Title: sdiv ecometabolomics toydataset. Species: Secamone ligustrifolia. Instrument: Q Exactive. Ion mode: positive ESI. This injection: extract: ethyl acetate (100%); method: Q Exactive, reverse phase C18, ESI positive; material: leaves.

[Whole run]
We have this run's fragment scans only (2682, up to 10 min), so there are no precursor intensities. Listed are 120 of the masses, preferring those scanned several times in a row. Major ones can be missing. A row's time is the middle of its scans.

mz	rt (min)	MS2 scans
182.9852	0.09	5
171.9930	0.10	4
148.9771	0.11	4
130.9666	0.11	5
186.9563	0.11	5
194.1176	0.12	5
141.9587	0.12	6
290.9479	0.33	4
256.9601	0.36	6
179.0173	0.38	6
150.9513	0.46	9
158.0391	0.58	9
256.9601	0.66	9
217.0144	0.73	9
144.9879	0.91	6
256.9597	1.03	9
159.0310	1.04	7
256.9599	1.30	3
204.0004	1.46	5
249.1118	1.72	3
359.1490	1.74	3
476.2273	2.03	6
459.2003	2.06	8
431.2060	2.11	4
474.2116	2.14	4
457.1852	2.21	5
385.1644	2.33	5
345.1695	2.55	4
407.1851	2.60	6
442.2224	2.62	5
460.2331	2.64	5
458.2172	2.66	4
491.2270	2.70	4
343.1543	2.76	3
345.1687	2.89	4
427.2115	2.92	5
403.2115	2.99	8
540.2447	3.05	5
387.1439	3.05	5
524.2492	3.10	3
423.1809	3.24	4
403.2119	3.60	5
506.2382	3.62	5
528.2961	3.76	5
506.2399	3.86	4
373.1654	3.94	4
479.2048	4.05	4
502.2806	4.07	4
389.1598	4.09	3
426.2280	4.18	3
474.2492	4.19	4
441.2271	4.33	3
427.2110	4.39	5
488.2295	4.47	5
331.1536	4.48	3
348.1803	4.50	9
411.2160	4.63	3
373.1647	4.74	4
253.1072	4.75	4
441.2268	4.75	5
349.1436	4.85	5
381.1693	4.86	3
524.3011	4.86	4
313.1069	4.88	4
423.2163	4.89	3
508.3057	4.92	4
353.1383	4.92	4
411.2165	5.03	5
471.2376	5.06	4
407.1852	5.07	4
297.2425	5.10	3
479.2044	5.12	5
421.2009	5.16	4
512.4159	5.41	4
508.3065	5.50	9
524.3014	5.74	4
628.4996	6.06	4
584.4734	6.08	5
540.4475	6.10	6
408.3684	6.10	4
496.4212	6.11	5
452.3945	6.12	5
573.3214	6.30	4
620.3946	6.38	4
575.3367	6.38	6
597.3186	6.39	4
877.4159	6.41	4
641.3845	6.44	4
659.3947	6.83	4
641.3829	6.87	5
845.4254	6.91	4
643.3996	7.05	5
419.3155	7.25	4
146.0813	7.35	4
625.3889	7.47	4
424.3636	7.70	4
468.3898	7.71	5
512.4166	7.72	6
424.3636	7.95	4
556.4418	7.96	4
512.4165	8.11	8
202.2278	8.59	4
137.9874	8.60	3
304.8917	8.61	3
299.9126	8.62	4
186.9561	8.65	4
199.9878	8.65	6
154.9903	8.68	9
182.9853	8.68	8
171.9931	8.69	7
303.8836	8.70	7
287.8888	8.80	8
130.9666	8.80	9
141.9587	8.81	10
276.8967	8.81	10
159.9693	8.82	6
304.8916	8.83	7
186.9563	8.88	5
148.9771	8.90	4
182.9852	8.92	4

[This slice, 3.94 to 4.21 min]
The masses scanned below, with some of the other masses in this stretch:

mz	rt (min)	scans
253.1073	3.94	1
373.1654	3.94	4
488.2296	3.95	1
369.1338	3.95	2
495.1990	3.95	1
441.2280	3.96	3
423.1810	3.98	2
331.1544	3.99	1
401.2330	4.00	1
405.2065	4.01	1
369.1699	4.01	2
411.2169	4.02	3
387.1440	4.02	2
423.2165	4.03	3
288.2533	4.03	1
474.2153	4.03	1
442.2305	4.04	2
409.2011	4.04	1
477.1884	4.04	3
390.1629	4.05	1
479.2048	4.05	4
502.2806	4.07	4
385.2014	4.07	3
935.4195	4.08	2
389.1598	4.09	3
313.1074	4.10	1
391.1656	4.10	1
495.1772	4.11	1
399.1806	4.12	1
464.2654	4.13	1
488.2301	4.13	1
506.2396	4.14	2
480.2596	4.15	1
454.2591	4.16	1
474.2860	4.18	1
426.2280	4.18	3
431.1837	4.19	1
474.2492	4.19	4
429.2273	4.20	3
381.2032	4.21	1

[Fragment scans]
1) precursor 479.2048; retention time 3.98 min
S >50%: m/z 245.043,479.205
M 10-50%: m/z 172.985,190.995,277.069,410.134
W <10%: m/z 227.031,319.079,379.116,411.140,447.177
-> Tentative composition C26H32NaO7+.
Fragment ions: 190.995: C7H4NaO5+; 227.031: C11H8NaO4+; 245.043: C11H10NaO5+; 277.069: C12H14NaO6+; 379.116: C20H20NaO6+; 479.205: C26H32NaO7+ precursor

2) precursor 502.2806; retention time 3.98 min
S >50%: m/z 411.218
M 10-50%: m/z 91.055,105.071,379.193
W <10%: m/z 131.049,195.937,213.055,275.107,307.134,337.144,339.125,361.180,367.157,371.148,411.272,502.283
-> Small ions: 105.071 C8H9+, 91.055 C7H7+.

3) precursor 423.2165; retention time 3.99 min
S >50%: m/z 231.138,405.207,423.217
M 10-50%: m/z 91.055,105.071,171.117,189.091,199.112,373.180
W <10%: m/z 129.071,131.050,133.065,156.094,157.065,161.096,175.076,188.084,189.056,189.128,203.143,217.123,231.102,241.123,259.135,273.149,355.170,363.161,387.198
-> Composition C26H31O5+; not identified further.
Fragment ions: 91.055: C7H7+; 105.071: C8H9+; 133.065: C9H9O+; 157.065: C11H9O+; 161.096: C11H13O+; 171.117: C13H15+; 175.076: C11H11O2+; 189.091: C12H13O2+; 199.112: C14H15O+; 203.143: C14H19O+; 231.138: C15H19O2+; 241.123: C16H17O2+; 273.149: C17H21O3+; 363.161: C23H23O4+ loss of C3H8O; 405.207: C26H29O4+ loss of H2O; 423.217: C26H31O5+ precursor

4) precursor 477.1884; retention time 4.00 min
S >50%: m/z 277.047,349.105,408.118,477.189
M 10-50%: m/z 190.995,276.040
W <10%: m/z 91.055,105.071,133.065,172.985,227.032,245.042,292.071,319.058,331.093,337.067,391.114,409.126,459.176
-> Likely formula C26H30O7 ([M+Na]+, ion C26H30NaO7+).
Fragment ions: 91.055: C7H7+; 105.071: C8H9+; 190.995: C7H4NaO5+; 276.040: C15H9NaO4+•; 277.047: C15H10NaO4+; 319.058: C17H12NaO5+; 349.105: C19H18NaO5+; 408.118: C21H21NaO7+•; 409.126: C21H22NaO7+ loss of C5H8; 477.189: C26H30NaO7+ precursor

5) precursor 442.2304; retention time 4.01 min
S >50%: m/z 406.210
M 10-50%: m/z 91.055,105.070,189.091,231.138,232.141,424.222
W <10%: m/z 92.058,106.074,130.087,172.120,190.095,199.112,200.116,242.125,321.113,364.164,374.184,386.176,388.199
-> Tentative composition C26H33O6+. What was isolated is the M+1 isotope of that ion.

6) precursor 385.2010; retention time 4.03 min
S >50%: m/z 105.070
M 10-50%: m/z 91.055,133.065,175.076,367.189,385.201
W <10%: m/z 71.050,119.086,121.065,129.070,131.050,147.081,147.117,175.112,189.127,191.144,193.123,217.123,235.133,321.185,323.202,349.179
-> Composition C23H29O5+; not identified further.
Fragment ions: 91.055: C7H7+; 105.070: C8H9+; 133.065: C9H9O+; 147.117: C11H15+; 175.076: C11H11O2+; 175.112: C12H15O+; 189.127: C13H17O+; 193.123: C12H17O2+; 235.133: C14H19O3+; 385.201: C23H29O5+ precursor

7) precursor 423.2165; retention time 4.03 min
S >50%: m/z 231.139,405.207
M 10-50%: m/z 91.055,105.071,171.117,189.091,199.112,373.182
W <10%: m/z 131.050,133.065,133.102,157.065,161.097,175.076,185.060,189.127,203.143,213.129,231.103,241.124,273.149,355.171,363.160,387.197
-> Composition C26H31O5+; not identified further.
Fragment ions: 91.055: C7H7+; 105.071: C8H9+; 133.102: C10H13+; 157.065: C11H9O+; 161.097: C11H13O+; 171.117: C13H15+; 189.091: C12H13O2+; 199.112: C14H15O+; 203.143: C14H19O+; 231.139: C15H19O2+; 241.124: C16H17O2+; 273.149: C17H21O3+; 355.171: C25H23O2+; 363.160: C23H23O4+ loss of C3H8O; 373.182: C25H25O3+; 405.207: C26H29O4+ loss of H2O

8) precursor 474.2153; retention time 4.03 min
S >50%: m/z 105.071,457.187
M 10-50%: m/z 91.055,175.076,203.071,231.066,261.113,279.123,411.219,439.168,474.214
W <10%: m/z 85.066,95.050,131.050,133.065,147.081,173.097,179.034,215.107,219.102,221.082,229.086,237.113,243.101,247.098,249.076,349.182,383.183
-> Small ions: 105.071 C8H9+, 95.050 C6H7O+, 91.055 C7H7+.

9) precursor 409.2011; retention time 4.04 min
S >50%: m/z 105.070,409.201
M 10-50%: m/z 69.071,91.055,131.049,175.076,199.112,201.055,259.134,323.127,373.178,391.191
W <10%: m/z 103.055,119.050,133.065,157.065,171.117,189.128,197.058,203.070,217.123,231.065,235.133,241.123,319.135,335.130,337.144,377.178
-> Composition C25H29O5+; not identified further.
Fragment ions: 69.071: C5H9+; 91.055: C7H7+; 103.055: C8H7+; 105.070: C8H9+; 119.050: C8H7O+; 131.049: C9H7O+; 133.065: C9H9O+; 157.065: C11H9O+; 171.117: C13H15+; 175.076: C11H11O2+; 189.128: C13H17O+; 199.112: C14H15O+; 201.055: C12H9O3+; 203.070: C12H11O3+; 217.123: C14H17O2+; 235.133: C14H19O3+; 241.123: C16H17O2+; 259.134: C16H19O3+; 319.135: C21H19O3+ loss of C4H10O2; 335.130: C21H19O4+ loss of C4H10O; 337.144: C21H21O4+ loss of C4H8O; 391.191: C25H27O4+ loss of H2O; 409.201: C25H29O5+ precursor

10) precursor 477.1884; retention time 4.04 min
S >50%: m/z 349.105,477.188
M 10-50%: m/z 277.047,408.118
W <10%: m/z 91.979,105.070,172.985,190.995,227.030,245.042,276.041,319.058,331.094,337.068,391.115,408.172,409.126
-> Likely formula C26H30O7 ([M+Na]+, ion C26H30NaO7+).
Fragment ions: 105.070: C8H9+; 190.995: C7H4NaO5+; 245.042: C11H10NaO5+; 277.047: C15H10NaO4+; 337.068: C17H14NaO6+; 349.105: C19H18NaO5+; 477.188: C26H30NaO7+ precursor

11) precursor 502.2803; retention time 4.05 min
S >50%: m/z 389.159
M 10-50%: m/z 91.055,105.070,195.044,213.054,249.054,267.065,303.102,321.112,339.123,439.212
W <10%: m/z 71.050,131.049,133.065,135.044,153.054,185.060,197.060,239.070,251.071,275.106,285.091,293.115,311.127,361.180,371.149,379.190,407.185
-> Small ions: 105.070 C8H9+, 91.055 C7H7+, 71.050 C4H7O+.

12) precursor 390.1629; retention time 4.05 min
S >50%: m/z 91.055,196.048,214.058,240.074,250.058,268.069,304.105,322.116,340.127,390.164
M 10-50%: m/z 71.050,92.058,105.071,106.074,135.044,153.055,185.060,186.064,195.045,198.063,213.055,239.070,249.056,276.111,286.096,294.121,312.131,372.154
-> Tentative composition C21H25O7+. What was isolated is the M+1 isotope of that ion.

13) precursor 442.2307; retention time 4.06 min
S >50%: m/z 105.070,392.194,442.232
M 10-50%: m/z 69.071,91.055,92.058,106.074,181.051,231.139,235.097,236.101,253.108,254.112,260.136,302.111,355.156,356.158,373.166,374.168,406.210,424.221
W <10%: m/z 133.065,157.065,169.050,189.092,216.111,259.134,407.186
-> Tentative composition C26H33O6+. What was isolated is the M+1 isotope of that ion.

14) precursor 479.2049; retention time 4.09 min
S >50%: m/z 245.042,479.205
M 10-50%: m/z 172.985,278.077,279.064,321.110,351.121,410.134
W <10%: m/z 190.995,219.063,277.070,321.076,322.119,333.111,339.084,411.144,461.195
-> Tentative composition C26H32NaO7+. This ion alone may not settle the call.
Fragment ions: 190.995: C7H4NaO5+; 219.063: C10H12NaO4+; 245.042: C11H10NaO5+; 277.070: C12H14NaO6+; 278.077: C12H15NaO6+•; 279.064: C15H12NaO4+; 321.110: C18H18NaO4+; 333.111: C19H18NaO4+; 351.121: C19H20NaO5+; 410.134: C21H23NaO7+•; 411.144: C21H24NaO7+ loss of C5H8; 461.195: C26H30NaO6+ loss of H2O; 479.205: C26H32NaO7+ precursor

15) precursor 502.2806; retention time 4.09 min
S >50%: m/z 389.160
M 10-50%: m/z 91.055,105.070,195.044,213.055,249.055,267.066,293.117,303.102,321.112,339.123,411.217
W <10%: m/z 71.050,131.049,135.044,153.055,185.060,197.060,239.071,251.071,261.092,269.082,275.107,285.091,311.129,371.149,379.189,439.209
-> Small ions: 105.070 C8H9+, 91.055 C7H7+.

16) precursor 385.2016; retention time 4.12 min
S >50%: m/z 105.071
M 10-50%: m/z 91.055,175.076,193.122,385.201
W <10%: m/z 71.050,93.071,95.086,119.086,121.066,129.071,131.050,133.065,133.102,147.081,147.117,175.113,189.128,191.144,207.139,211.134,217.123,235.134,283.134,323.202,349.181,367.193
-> Composition C23H29O5+; not identified further.
Fragment ions: 71.050: C4H7O+; 91.055: C7H7+; 105.071: C8H9+; 133.065: C9H9O+; 147.081: C10H11O+; 147.117: C11H15+; 175.076: C11H11O2+; 175.113: C12H15O+; 191.144: C13H19O+; 193.122: C12H17O2+; 235.134: C14H19O3+; 323.202: C22H27O2+ loss of CH2O3; 367.193: C23H27O4+ loss of H2O; 385.201: C23H29O5+ precursor

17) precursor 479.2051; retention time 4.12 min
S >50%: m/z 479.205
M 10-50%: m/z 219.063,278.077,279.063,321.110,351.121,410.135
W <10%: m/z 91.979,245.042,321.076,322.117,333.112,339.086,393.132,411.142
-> Tentative composition C26H32NaO7+. This ion alone may not settle the call.
Fragment ions: 219.063: C10H12NaO4+; 278.077: C12H15NaO6+•; 279.063: C15H12NaO4+; 321.076: C17H14NaO5+; 321.110: C18H18NaO4+; 333.112: C19H18NaO4+; 351.121: C19H20NaO5+; 393.132: C21H22NaO6+ loss of C5H10O; 410.135: C21H23NaO7+•; 411.142: C21H24NaO7+ loss of C5H8; 479.205: C26H32NaO7+ precursor

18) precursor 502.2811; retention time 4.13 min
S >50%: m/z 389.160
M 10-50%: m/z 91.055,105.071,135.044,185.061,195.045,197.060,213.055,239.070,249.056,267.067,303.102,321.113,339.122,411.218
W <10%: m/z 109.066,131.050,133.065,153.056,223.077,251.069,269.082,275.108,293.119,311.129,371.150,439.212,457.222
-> Small ions: 153.056 C8H9O3+, 105.071 C8H9+, 91.055 C7H7+.

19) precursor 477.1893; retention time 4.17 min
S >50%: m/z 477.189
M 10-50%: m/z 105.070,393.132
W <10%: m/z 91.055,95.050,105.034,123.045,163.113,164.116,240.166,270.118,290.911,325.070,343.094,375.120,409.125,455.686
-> Composition C26H30NaO7+; not identified further. This ion alone may not settle the call.
Fragment ions: 91.055: C7H7+; 95.050: C6H7O+; 105.070: C8H9+; 123.045: C7H7O2+; 163.113: C11H15O+; 343.094: C20H16NaO4+; 375.120: C21H20NaO5+; 393.132: C21H22NaO6+ loss of C5H8O; 477.189: C26H30NaO7+ precursor

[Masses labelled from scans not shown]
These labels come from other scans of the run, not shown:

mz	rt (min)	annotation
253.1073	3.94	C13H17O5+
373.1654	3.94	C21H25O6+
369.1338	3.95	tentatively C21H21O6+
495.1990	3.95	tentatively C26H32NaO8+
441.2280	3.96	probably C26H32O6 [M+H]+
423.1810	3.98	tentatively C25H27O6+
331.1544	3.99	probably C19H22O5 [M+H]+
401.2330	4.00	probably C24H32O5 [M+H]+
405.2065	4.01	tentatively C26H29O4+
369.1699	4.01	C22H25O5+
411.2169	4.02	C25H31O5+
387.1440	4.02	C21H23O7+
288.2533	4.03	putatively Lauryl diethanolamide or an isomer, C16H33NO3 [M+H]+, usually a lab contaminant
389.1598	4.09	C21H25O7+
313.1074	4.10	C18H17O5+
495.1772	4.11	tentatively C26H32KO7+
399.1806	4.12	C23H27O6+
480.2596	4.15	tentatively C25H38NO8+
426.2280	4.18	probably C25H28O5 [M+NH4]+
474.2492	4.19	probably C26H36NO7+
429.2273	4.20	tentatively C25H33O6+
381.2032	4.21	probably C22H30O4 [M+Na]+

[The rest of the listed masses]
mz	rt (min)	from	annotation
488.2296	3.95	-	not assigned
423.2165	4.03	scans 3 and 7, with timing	C26H31O5+, though it may just be [M+Na]+ of the molecule that gives 401.2330 (C24H32O5)
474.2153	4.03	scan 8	not assigned
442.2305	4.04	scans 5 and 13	perhaps an isotope peak of C26H33O6+
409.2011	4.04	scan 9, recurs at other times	C25H29O5+ (perhaps background, or a peak's tail)
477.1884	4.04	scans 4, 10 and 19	probably C26H30O7 [M+Na]+
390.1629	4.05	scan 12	perhaps an isotope peak of C21H25O7+
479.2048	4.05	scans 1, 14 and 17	tentatively C26H32NaO7+
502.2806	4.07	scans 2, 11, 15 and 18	not assigned
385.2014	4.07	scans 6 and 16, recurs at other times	C23H29O5+ (perhaps background, or a peak's tail)
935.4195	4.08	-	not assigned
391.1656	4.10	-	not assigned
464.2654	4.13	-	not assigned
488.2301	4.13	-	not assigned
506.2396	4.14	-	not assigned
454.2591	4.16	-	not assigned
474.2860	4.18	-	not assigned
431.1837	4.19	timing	probably [M+Na]+ of the molecule that gives 426.2280 (C25H28O5)

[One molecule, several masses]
- At 4.18 min, 2 masses probably come from one molecule, C25H28O5: 426.2280 [M+NH4]+ and 431.1837 [M+Na]+.